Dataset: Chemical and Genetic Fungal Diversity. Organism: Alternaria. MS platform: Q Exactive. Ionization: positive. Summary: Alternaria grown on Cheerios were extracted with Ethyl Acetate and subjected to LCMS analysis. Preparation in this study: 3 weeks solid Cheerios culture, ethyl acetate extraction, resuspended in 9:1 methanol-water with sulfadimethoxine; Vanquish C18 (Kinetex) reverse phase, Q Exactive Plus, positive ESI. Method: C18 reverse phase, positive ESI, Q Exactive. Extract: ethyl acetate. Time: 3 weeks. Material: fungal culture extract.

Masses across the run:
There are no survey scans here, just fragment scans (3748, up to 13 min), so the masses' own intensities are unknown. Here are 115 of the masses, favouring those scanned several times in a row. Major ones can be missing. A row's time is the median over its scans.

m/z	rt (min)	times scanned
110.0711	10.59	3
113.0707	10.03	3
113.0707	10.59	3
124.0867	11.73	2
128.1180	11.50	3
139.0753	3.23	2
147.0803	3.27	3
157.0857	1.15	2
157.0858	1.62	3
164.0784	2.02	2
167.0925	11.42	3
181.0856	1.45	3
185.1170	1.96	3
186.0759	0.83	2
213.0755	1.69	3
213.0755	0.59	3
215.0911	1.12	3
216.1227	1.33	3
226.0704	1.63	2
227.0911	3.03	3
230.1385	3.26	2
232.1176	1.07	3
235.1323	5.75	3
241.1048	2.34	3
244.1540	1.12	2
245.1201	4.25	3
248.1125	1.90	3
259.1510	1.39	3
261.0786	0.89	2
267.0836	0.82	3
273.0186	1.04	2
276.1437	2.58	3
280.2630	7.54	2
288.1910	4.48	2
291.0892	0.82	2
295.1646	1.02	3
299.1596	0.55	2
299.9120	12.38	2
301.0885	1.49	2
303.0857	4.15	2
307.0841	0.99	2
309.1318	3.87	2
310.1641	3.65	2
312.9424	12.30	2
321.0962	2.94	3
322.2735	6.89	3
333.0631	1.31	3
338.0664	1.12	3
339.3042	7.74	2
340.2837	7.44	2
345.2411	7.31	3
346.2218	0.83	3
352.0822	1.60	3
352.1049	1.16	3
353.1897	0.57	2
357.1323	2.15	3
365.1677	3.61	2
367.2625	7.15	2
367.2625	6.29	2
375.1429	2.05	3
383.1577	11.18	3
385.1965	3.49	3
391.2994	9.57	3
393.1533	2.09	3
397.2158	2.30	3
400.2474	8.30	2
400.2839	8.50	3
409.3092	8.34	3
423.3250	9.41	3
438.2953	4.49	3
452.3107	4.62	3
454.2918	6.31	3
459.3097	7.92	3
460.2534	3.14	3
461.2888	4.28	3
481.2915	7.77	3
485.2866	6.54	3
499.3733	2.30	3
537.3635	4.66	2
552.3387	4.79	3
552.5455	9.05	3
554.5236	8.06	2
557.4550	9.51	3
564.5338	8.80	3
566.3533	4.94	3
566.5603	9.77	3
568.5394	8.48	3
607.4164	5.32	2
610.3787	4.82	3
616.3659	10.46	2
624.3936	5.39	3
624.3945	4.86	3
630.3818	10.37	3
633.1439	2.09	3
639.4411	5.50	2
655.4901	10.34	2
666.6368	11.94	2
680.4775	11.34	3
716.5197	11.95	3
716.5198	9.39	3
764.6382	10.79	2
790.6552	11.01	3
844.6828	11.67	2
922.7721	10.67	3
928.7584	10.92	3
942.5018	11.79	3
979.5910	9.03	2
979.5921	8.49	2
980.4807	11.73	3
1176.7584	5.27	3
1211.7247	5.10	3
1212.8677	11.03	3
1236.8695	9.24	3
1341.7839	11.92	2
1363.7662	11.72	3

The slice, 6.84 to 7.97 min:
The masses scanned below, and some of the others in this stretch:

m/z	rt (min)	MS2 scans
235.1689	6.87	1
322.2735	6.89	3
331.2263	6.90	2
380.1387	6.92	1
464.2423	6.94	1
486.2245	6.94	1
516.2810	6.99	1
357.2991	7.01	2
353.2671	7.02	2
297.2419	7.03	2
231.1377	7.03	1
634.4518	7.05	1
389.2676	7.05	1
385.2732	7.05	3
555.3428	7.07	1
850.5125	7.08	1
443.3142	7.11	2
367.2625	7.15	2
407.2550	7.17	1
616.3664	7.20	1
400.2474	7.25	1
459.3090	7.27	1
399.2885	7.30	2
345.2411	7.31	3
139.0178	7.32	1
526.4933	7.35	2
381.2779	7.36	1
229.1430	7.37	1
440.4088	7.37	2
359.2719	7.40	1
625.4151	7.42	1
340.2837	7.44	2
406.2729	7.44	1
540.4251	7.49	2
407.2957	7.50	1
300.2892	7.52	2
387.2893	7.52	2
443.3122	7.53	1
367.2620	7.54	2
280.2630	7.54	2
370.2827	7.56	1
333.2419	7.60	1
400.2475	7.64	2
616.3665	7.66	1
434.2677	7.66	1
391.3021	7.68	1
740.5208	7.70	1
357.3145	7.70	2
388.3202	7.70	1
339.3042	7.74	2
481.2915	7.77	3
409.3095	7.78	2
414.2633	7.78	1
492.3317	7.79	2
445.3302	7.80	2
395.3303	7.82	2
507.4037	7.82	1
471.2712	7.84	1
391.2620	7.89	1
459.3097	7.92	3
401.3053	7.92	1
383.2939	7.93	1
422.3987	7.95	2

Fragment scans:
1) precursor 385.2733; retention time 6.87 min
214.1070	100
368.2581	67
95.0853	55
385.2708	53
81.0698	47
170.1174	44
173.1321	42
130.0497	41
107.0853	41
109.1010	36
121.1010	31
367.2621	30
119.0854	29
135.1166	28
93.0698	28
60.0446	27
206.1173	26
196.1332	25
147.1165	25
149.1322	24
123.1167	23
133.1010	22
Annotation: The ion is C25H37O3+.
Assigned peaks:
385.2708 precursor
367.2621 C25H35O2+ (loss of H2O)
173.1321 C13H17+
149.1322 C11H17+
147.1165 C11H15+
135.1166 C10H15+
133.1010 C10H13+
123.1167 C9H15+
121.1010 C9H13+
119.0854 C9H11+
109.1010 C8H13+
107.0853 C8H11+
95.0853 C7H11+
93.0698 C7H9+
81.0698 C6H9+

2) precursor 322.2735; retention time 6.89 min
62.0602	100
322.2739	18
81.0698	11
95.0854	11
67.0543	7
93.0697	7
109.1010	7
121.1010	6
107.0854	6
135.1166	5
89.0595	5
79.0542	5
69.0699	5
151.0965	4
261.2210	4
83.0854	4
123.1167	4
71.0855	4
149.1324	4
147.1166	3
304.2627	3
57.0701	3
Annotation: A weak lead: NAE 18:3, C20H35NO2, [M+H]+.
Assigned peaks:
322.2739 precursor
135.1166 C10H15+
121.1010 C9H13+
109.1010 C8H13+
107.0854 C8H11+
95.0854 C7H11+
93.0697 C7H9+
81.0698 C6H9+
79.0542 C6H7+
69.0699 C5H9+
67.0543 C5H7+
62.0602 C2H8NO+

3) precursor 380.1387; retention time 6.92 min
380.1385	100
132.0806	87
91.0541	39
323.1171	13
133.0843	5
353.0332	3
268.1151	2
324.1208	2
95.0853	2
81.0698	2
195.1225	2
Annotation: [M+H]+ of C24H17N3O2, probably Benzomalvin B, CN1C(=O)c2ccccc2-n2c(nc3ccccc3c2=O)C1=Cc1ccccc1. Class: Pyrimidodiazepines.
Candidates for C24H17N3O2 [M+H]+, with the chance of each:
Benzomalvin B, CN1C(=O)c2ccccc2-n2c(nc3ccccc3c2=O)C1=Cc1ccccc1 (0.72)
none of these (0.28)
Assigned peaks:
380.1385 precursor
323.1171 C22H15N2O+ (loss of C2H3NO)
132.0806 C9H10N+
91.0541 C7H7+ benzyl/tropylium

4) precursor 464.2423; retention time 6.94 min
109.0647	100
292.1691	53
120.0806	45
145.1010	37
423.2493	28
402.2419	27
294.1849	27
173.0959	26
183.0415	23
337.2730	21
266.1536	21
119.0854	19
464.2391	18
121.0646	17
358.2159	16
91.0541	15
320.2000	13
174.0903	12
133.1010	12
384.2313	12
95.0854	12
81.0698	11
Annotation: The ion is C28H34NO5+. Class: Isoindoles and derivatives.
Candidates for C28H33NO5 [M+H]+, with the chance of each:
Arundisin F, CC1=CCOC(=O)OC23C(=O)NC(Cc4ccccc4)C2C(C)C(C)=CC3C=CCC(C)C1=O (0.25)
CC1=CCC(=O)OC23C(=O)NC(Cc4ccccc4)C2C(C)C2(C)OC2C3C=CCC(C)C1=O (0.05)
none of these (0.70)
Assigned peaks:
464.2391 precursor
402.2419 C27H32NO2+ (loss of CH2O3)
384.2313 C27H30NO+ (loss of CH4O4)
358.2159 C25H28NO+
320.2000 C22H26NO+
294.1849 C20H24NO+
292.1691 C20H22NO+
266.1536 C18H20NO+
174.0903 C11H12NO+
173.0959 C12H13O+
145.1010 C11H13+
133.1010 C10H13+
121.0646 C8H9O+
120.0806 C8H10N+
119.0854 C9H11+
109.0647 C7H9O+
95.0854 C7H11+
91.0541 C7H7+
81.0698 C6H9+

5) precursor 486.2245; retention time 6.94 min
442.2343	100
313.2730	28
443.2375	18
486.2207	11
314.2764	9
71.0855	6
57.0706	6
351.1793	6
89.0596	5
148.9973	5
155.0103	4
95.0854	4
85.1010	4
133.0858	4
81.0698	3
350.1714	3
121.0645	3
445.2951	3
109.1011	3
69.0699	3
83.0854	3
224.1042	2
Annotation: The ion is C28H33NNaO5+. This ion alone may not settle the call.
Assigned peaks:
486.2207 precursor
442.2343 C27H33NNaO3+ (loss of CO2)
71.0855 C5H11+
57.0706 C4H9+

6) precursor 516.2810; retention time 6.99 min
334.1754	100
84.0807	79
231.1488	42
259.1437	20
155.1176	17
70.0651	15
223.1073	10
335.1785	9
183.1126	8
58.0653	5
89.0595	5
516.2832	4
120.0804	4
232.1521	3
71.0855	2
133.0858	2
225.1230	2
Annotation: C26H38N5O6+; most likely C26H37N5O6 as [M+H]+. No structure assigned.
Assigned peaks:
516.2832 precursor
334.1754 C17H24N3O4+
259.1437 C15H19N2O2+
231.1488 C14H19N2O+
223.1073 C11H15N2O3+
183.1126 C9H15N2O2+
155.1176 C8H15N2O+
120.0804 C8H10N+
84.0807 C5H10N+
70.0651 C4H8N+
58.0653 C3H8N+

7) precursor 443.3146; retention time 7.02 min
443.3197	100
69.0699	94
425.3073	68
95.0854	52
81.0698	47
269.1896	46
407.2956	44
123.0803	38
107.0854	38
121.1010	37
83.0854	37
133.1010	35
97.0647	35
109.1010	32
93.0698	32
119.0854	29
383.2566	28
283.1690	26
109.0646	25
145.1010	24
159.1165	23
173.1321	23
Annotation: Fragments with one fitting formula: 173.1321 C13H17+, 159.1165 C12H15+, 145.1010 C11H13+, 133.1010 C10H13+, 123.0803 C8H11O+, 121.1010 C9H13+, 119.0854 C9H11+, 109.1010 C8H13+, 109.0646 C7H9O+, 107.0854 C8H11+, 97.0647 C6H9O+, 95.0854 C7H11+, 93.0698 C7H9+, 83.0854 C6H11+, 81.0698 C6H9+, 69.0699 C5H9+.

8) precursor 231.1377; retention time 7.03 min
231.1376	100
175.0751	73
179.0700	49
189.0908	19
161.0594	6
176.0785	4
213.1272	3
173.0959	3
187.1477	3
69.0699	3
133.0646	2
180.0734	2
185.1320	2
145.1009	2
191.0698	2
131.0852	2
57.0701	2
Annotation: The ion is C15H19O2+.
Assigned peaks:
231.1376 precursor
189.0908 C12H13O2+ (loss of C3H6)
175.0751 C11H11O2+ (loss of C4H8)
161.0594 C10H9O2+ (loss of C5H10)

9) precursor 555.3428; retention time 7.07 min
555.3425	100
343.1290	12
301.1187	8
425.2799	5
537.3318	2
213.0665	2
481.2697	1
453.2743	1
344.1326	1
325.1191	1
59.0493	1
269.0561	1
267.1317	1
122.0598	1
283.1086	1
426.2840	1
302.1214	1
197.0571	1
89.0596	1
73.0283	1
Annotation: C27H52N2NaO6S+; most likely C27H52N2O6S as [M+Na]+. No structure assigned. Class: Fatty Acyls.
Candidates for C27H52N2O6S [M+Na]+, with the chance of each:
CCCCCCCCCCCCCC(O)CC(=O)SCCNC(=O)CCNC(=O)C(O)C(C)(C)CO (in silico) (0.09)
CC(C)CCCCCCCCCCC(O)CC(=O)SCCNC(=O)CCNC(=O)C(O)C(C)(C)CO (in silico) (0.03)
none of these (0.88)
Assigned peaks:
555.3425 precursor
537.3318 C27H50N2NaO5S+ (loss of H2O)
481.2697 C23H42N2NaO5S+ (loss of C4H10O)
453.2743 C22H42N2NaO4S+
425.2799 C21H42N2NaO3S+
343.1290 C13H24N2NaO5S+
325.1191 C13H22N2NaO4S+
267.1317 C11H20N2NaO4+
122.0598 C7H8NO+
73.0283 C3H5O2+
59.0493 C3H7O+

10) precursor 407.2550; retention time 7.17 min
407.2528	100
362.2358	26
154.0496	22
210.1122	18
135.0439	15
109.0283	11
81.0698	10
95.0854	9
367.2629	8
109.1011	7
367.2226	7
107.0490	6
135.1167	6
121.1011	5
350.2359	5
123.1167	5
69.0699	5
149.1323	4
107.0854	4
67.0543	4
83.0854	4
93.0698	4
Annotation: The ion is C25H36NaO3+. This ion alone may not settle the call.
Assigned peaks:
407.2528 precursor
367.2629 C25H35O2+ (loss of HNaO)
367.2226 C22H32NaO3+ (loss of C3H4)
149.1323 C11H17+
135.1167 C10H15+
135.0439 C8H7O2+
123.1167 C9H15+
121.1011 C9H13+
109.1011 C8H13+
109.0283 C6H5O2+
107.0854 C8H11+
107.0490 C7H7O+
95.0854 C7H11+
93.0698 C7H9+
83.0854 C6H11+
81.0698 C6H9+
69.0699 C5H9+
67.0543 C5H7+

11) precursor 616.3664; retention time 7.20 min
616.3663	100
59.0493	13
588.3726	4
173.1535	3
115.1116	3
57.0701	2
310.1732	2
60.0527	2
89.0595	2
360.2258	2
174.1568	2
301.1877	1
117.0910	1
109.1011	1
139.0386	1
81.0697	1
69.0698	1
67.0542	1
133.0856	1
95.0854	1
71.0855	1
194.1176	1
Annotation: C30H51N5NaO7+; most likely C30H51N5O7 as [M+Na]+. No structure assigned. Class: Peptidomimetics. This ion alone may not settle the call.
Assigned peaks:
616.3663 precursor
588.3726 C29H51N5NaO6+ (loss of CO)
360.2258 C18H31N3NaO3+
310.1732 C13H25N3NaO4+
301.1877 C16H26N2NaO2+
194.1176 C11H16NO2+
173.1535 C10H21O2+
139.0386 C7H7O3+
117.0910 C6H13O2+
115.1116 C7H15O+
109.1011 C8H13+
95.0854 C7H11+
81.0697 C6H9+
71.0855 C5H11+
69.0698 C5H9+
67.0542 C5H7+
59.0493 C3H7O+
57.0701 C4H9+

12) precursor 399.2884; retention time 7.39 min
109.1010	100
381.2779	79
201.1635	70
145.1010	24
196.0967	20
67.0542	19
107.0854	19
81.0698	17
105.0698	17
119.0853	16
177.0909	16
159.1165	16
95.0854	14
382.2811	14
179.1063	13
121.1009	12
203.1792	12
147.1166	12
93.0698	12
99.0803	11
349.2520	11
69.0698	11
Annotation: The ion is C26H39O3+.
Assigned peaks:
381.2779 C26H37O2+ (loss of H2O)
349.2520 C25H33O+
203.1792 C15H23+
201.1635 C15H21+
179.1063 C11H15O2+
177.0909 C11H13O2+
159.1165 C12H15+
147.1166 C11H15+
145.1010 C11H13+
121.1009 C9H13+
119.0853 C9H11+
109.1010 C8H13+
107.0854 C8H11+
105.0698 C8H9+
99.0803 C6H11O+
95.0854 C7H11+
93.0698 C7H9+
81.0698 C6H9+
69.0698 C5H9+
67.0542 C5H7+

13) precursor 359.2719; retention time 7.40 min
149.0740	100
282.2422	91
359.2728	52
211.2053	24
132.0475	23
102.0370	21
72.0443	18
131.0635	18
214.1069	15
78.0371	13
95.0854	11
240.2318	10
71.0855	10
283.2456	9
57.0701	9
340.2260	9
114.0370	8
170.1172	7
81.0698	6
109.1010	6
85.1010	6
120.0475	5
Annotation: C19H39N2O2S+; most likely C19H38N2O2S as [M+H]+. No structure assigned.
Candidates for C19H38N2O2S [M+H]+, with the chance of each:
CCCCCCCCCCCCCC(=O)NCCC(=O)NCCS (in silico) (0.20)
none of these (0.80)
Assigned peaks:
359.2728 precursor
282.2422 C17H32NO2+ (loss of C2H7NS)
240.2318 C15H30NO+
211.2053 C14H27O+
170.1172 C9H16NO2+
149.0740 C5H13N2OS+
132.0475 C5H10NOS+
131.0635 C5H11N2S+
120.0475 C4H10NOS+
114.0370 C5H8NS+
109.1010 C8H13+
102.0370 C4H8NS+
95.0854 C7H11+
85.1010 C6H13+
81.0698 C6H9+
78.0371 C2H8NS+
72.0443 C3H6NO+
71.0855 C5H11+
57.0701 C4H9+

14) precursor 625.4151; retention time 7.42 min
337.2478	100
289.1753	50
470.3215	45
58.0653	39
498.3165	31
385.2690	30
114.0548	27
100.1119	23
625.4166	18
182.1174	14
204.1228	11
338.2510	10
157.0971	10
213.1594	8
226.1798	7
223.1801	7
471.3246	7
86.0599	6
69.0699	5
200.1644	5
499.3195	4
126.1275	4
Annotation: C32H57N4O8+; most likely C32H56N4O8 as [M+H]+. No structure assigned. Class: Peptidomimetics.
Assigned peaks:
625.4166 precursor
498.3165 C25H44N3O7+
470.3215 C24H44N3O6+
385.2690 C20H37N2O5+
337.2478 C19H33N2O3+
289.1753 C13H25N2O5+
226.1798 C13H24NO2+
223.1801 C13H23N2O+
213.1594 C11H21N2O2+
204.1228 C9H18NO4+
200.1644 C11H22NO2+
182.1174 C10H16NO2+
157.0971 C7H13N2O2+
114.0548 C5H8NO2+
100.1119 C6H14N+
86.0599 C4H8NO+
69.0699 C5H9+
58.0653 C3H8N+

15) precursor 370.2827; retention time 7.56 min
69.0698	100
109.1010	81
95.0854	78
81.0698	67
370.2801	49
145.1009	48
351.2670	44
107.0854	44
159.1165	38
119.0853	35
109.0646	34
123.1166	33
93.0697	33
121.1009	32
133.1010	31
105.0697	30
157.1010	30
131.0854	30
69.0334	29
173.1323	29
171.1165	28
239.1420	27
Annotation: Fragments with one fitting formula: 173.1323 C13H17+, 159.1165 C12H15+, 157.1010 C12H13+, 145.1009 C11H13+, 133.1010 C10H13+, 131.0854 C10H11+, 123.1166 C9H15+, 121.1009 C9H13+, 119.0853 C9H11+, 109.1010 C8H13+, 109.0646 C7H9O+, 107.0854 C8H11+, 105.0697 C8H9+, 95.0854 C7H11+, 93.0697 C7H9+, 81.0698 C6H9+, 69.0698 C5H9+, 69.0334 C4H5O+.

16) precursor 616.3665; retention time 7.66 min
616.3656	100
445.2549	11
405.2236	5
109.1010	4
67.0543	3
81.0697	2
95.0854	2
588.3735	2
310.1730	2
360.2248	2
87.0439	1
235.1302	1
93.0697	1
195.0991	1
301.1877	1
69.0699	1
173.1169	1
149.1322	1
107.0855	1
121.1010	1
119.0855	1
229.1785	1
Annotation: C30H51N5NaO7+; most likely C30H51N5O7 as [M+Na]+. No structure assigned. Class: Peptidomimetics. This ion alone may not settle the call.
Assigned peaks:
616.3656 precursor
588.3735 C29H51N5NaO6+ (loss of CO)
445.2549 C24H38NaO6+
405.2236 C21H34NaO6+
310.1730 C13H25N3NaO4+
301.1877 C16H26N2NaO2+
235.1302 C12H20NaO3+
195.0991 C9H16NaO3+
173.1169 C9H17O3+
149.1322 C11H17+
121.1010 C9H13+
119.0855 C9H11+
109.1010 C8H13+
107.0855 C8H11+
95.0854 C7H11+
93.0697 C7H9+
87.0439 C4H7O2+
81.0697 C6H9+
69.0699 C5H9+
67.0543 C5H7+

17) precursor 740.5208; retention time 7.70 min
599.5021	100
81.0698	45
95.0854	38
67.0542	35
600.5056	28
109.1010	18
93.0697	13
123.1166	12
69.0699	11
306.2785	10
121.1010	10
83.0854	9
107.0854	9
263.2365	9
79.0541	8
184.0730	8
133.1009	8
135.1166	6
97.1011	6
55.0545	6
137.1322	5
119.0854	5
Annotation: The ion is C41H75NO8P+. Class: Glycerophospholipids.
Assigned peaks:
599.5021 C39H67O4+
306.2785 C20H36NO+
263.2365 C18H31O+
184.0730 C5H15NO4P+
137.1322 C10H17+
135.1166 C10H15+
133.1009 C10H13+
123.1166 C9H15+
121.1010 C9H13+
119.0854 C9H11+
109.1010 C8H13+
107.0854 C8H11+
97.1011 C7H13+
95.0854 C7H11+
93.0697 C7H9+
83.0854 C6H11+
81.0698 C6H9+
79.0541 C6H7+
69.0699 C5H9+
67.0542 C5H7+
55.0545 C4H7+

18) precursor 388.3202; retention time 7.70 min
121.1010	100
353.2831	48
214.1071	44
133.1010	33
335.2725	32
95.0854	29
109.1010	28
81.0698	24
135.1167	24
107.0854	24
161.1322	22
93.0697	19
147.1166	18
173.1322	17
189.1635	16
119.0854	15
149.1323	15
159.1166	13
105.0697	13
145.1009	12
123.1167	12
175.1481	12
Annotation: C25H42NO2+; most likely C25H38O2 as [M+NH4]+. No structure assigned.
Assigned peaks:
353.2831 C25H37O+ (loss of H2O + NH3)
335.2725 C25H35+ (loss of 2 H2O + NH3)
189.1635 C14H21+
175.1481 C13H19+
173.1322 C13H17+
161.1322 C12H17+
159.1166 C12H15+
149.1323 C11H17+
147.1166 C11H15+
145.1009 C11H13+
135.1167 C10H15+
133.1010 C10H13+
123.1167 C9H15+
121.1010 C9H13+
119.0854 C9H11+
109.1010 C8H13+
107.0854 C8H11+
105.0697 C8H9+
95.0854 C7H11+
93.0697 C7H9+
81.0698 C6H9+

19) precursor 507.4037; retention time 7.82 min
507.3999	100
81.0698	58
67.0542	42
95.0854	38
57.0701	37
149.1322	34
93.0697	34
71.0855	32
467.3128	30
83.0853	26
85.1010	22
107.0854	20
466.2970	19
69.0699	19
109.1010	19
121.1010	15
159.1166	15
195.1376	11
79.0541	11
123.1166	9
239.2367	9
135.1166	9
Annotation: Tentative formulas, best first: C31H55O5+ 0.75. If right, neutral C31H54O5, [M+H]+. Under C31H55O5+: fragment formulas: 239.2367 C16H31O+, 195.1376 C12H19O2+, 159.1166 C12H15+, 149.1322 C11H17+, 135.1166 C10H15+, 123.1166 C9H15+, 121.1010 C9H13+, 109.1010 C8H13+, 107.0854 C8H11+, 95.0854 C7H11+, 93.0697 C7H9+, 85.1010 C6H13+, 83.0853 C6H11+, 81.0698 C6H9+, 79.0541 C6H7+, 71.0855 C5H11+, 69.0699 C5H9+, 67.0542 C5H7+, 57.0701 C4H9+.

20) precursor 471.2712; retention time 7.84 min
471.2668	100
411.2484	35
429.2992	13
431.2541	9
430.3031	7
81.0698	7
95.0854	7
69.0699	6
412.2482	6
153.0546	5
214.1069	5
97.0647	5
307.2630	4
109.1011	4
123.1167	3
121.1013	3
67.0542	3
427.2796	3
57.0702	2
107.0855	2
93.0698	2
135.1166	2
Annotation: Fragments with one fitting formula: 153.0546 C8H9O3+, 135.1166 C10H15+, 123.1167 C9H15+, 121.1013 C9H13+, 109.1011 C8H13+, 107.0855 C8H11+, 97.0647 C6H9O+, 95.0854 C7H11+, 93.0698 C7H9+, 81.0698 C6H9+, 69.0699 C5H9+, 67.0542 C5H7+, 57.0702 C4H9+.

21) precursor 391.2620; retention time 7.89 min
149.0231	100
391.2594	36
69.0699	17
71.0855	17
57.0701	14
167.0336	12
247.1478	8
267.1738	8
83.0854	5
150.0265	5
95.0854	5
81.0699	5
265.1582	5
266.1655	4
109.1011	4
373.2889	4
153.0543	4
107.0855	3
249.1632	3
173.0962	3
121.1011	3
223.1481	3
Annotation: Ion formula probably C27H35O2+. Possibly formed in the source. Some main peaks are unassigned, so the spectrum may be mixed.

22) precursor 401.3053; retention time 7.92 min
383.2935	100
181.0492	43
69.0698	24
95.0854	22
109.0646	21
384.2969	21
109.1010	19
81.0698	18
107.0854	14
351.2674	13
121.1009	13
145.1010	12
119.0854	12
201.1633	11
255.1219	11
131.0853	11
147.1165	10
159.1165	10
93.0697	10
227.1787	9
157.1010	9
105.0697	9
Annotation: Ion formula probably C26H41O3+.
Assigned peaks:
383.2935 C26H39O2+ (loss of H2O)
351.2674 C25H35O+
227.1787 C17H23+
201.1633 C15H21+
159.1165 C12H15+
157.1010 C12H13+
147.1165 C11H15+
145.1010 C11H13+
131.0853 C10H11+
121.1009 C9H13+
119.0854 C9H11+
109.1010 C8H13+
109.0646 C7H9O+
107.0854 C8H11+
105.0697 C8H9+
95.0854 C7H11+
93.0697 C7H9+
81.0698 C6H9+
69.0698 C5H9+

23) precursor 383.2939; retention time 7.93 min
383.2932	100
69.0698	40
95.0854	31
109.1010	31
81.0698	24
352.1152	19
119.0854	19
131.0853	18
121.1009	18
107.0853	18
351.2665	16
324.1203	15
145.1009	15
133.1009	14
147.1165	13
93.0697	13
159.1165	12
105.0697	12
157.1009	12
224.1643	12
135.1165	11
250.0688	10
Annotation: Ion formula probably C26H39O2+.
Assigned peaks:
383.2932 precursor
351.2665 C25H35O+ (loss of CH4O)
159.1165 C12H15+
157.1009 C12H13+
147.1165 C11H15+
145.1009 C11H13+
135.1165 C10H15+
133.1009 C10H13+
131.0853 C10H11+
121.1009 C9H13+
119.0854 C9H11+
109.1010 C8H13+
107.0853 C8H11+
105.0697 C8H9+
95.0854 C7H11+
93.0697 C7H9+
81.0698 C6H9+
69.0698 C5H9+

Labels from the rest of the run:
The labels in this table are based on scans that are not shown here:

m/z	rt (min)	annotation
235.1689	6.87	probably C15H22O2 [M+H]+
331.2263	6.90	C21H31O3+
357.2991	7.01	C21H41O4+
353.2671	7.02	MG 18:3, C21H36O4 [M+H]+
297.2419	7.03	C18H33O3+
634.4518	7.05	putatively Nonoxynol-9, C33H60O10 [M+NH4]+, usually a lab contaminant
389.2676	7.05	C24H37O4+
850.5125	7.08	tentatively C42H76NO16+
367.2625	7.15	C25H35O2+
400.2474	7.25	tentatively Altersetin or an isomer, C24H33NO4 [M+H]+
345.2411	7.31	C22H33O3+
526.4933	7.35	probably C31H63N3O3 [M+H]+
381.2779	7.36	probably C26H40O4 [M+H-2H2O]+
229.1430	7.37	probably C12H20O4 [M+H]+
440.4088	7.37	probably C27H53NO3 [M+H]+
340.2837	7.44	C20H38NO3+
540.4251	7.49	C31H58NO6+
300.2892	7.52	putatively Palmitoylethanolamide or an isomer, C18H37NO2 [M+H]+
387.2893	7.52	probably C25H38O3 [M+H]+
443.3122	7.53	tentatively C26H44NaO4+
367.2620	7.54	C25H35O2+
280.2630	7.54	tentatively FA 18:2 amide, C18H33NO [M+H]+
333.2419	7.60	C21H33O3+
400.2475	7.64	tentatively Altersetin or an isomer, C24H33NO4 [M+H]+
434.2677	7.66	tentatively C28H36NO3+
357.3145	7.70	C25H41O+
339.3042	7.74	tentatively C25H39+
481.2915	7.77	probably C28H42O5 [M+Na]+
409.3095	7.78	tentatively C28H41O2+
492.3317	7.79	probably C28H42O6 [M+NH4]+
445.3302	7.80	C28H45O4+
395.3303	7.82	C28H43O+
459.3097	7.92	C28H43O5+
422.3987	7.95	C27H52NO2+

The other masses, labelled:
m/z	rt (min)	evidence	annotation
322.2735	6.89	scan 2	tentatively NAE 18:3, C20H35NO2 [M+H]+
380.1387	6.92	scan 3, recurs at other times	likely Benzomalvin B, C24H17N3O2 [M+H]+ (perhaps background, or a peak's tail)
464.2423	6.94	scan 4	C28H34NO5+
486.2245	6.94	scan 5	probably C28H33NNaO5+
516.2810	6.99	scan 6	probably C26H37N5O6 [M+H]+
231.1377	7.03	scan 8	C15H19O2+
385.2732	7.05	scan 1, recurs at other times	C25H37O3+ (perhaps background, or a peak's tail)
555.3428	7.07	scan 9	probably C27H52N2O6S [M+Na]+
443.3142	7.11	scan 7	unlabelled
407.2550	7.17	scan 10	probably C25H36NaO3+
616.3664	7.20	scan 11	probably C30H51N5O7 [M+Na]+
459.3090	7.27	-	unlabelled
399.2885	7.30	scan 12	C26H39O3+
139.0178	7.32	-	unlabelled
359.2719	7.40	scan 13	probably C19H38N2O2S [M+H]+
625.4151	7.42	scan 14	probably C32H56N4O8 [M+H]+
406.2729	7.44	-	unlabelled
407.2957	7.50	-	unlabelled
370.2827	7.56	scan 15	unlabelled
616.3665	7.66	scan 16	probably C30H51N5O7 [M+Na]+
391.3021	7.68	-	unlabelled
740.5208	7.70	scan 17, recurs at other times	C41H75NO8P+ (perhaps background, or a peak's tail)
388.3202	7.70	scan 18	probably C25H38O2 [M+NH4]+
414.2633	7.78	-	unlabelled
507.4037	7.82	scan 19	unlabelled
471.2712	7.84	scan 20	unlabelled
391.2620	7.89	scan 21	tentatively C27H35O2+ (the spectrum may be mixed)
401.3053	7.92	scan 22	tentatively C26H41O3+
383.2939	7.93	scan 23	tentatively C26H39O2+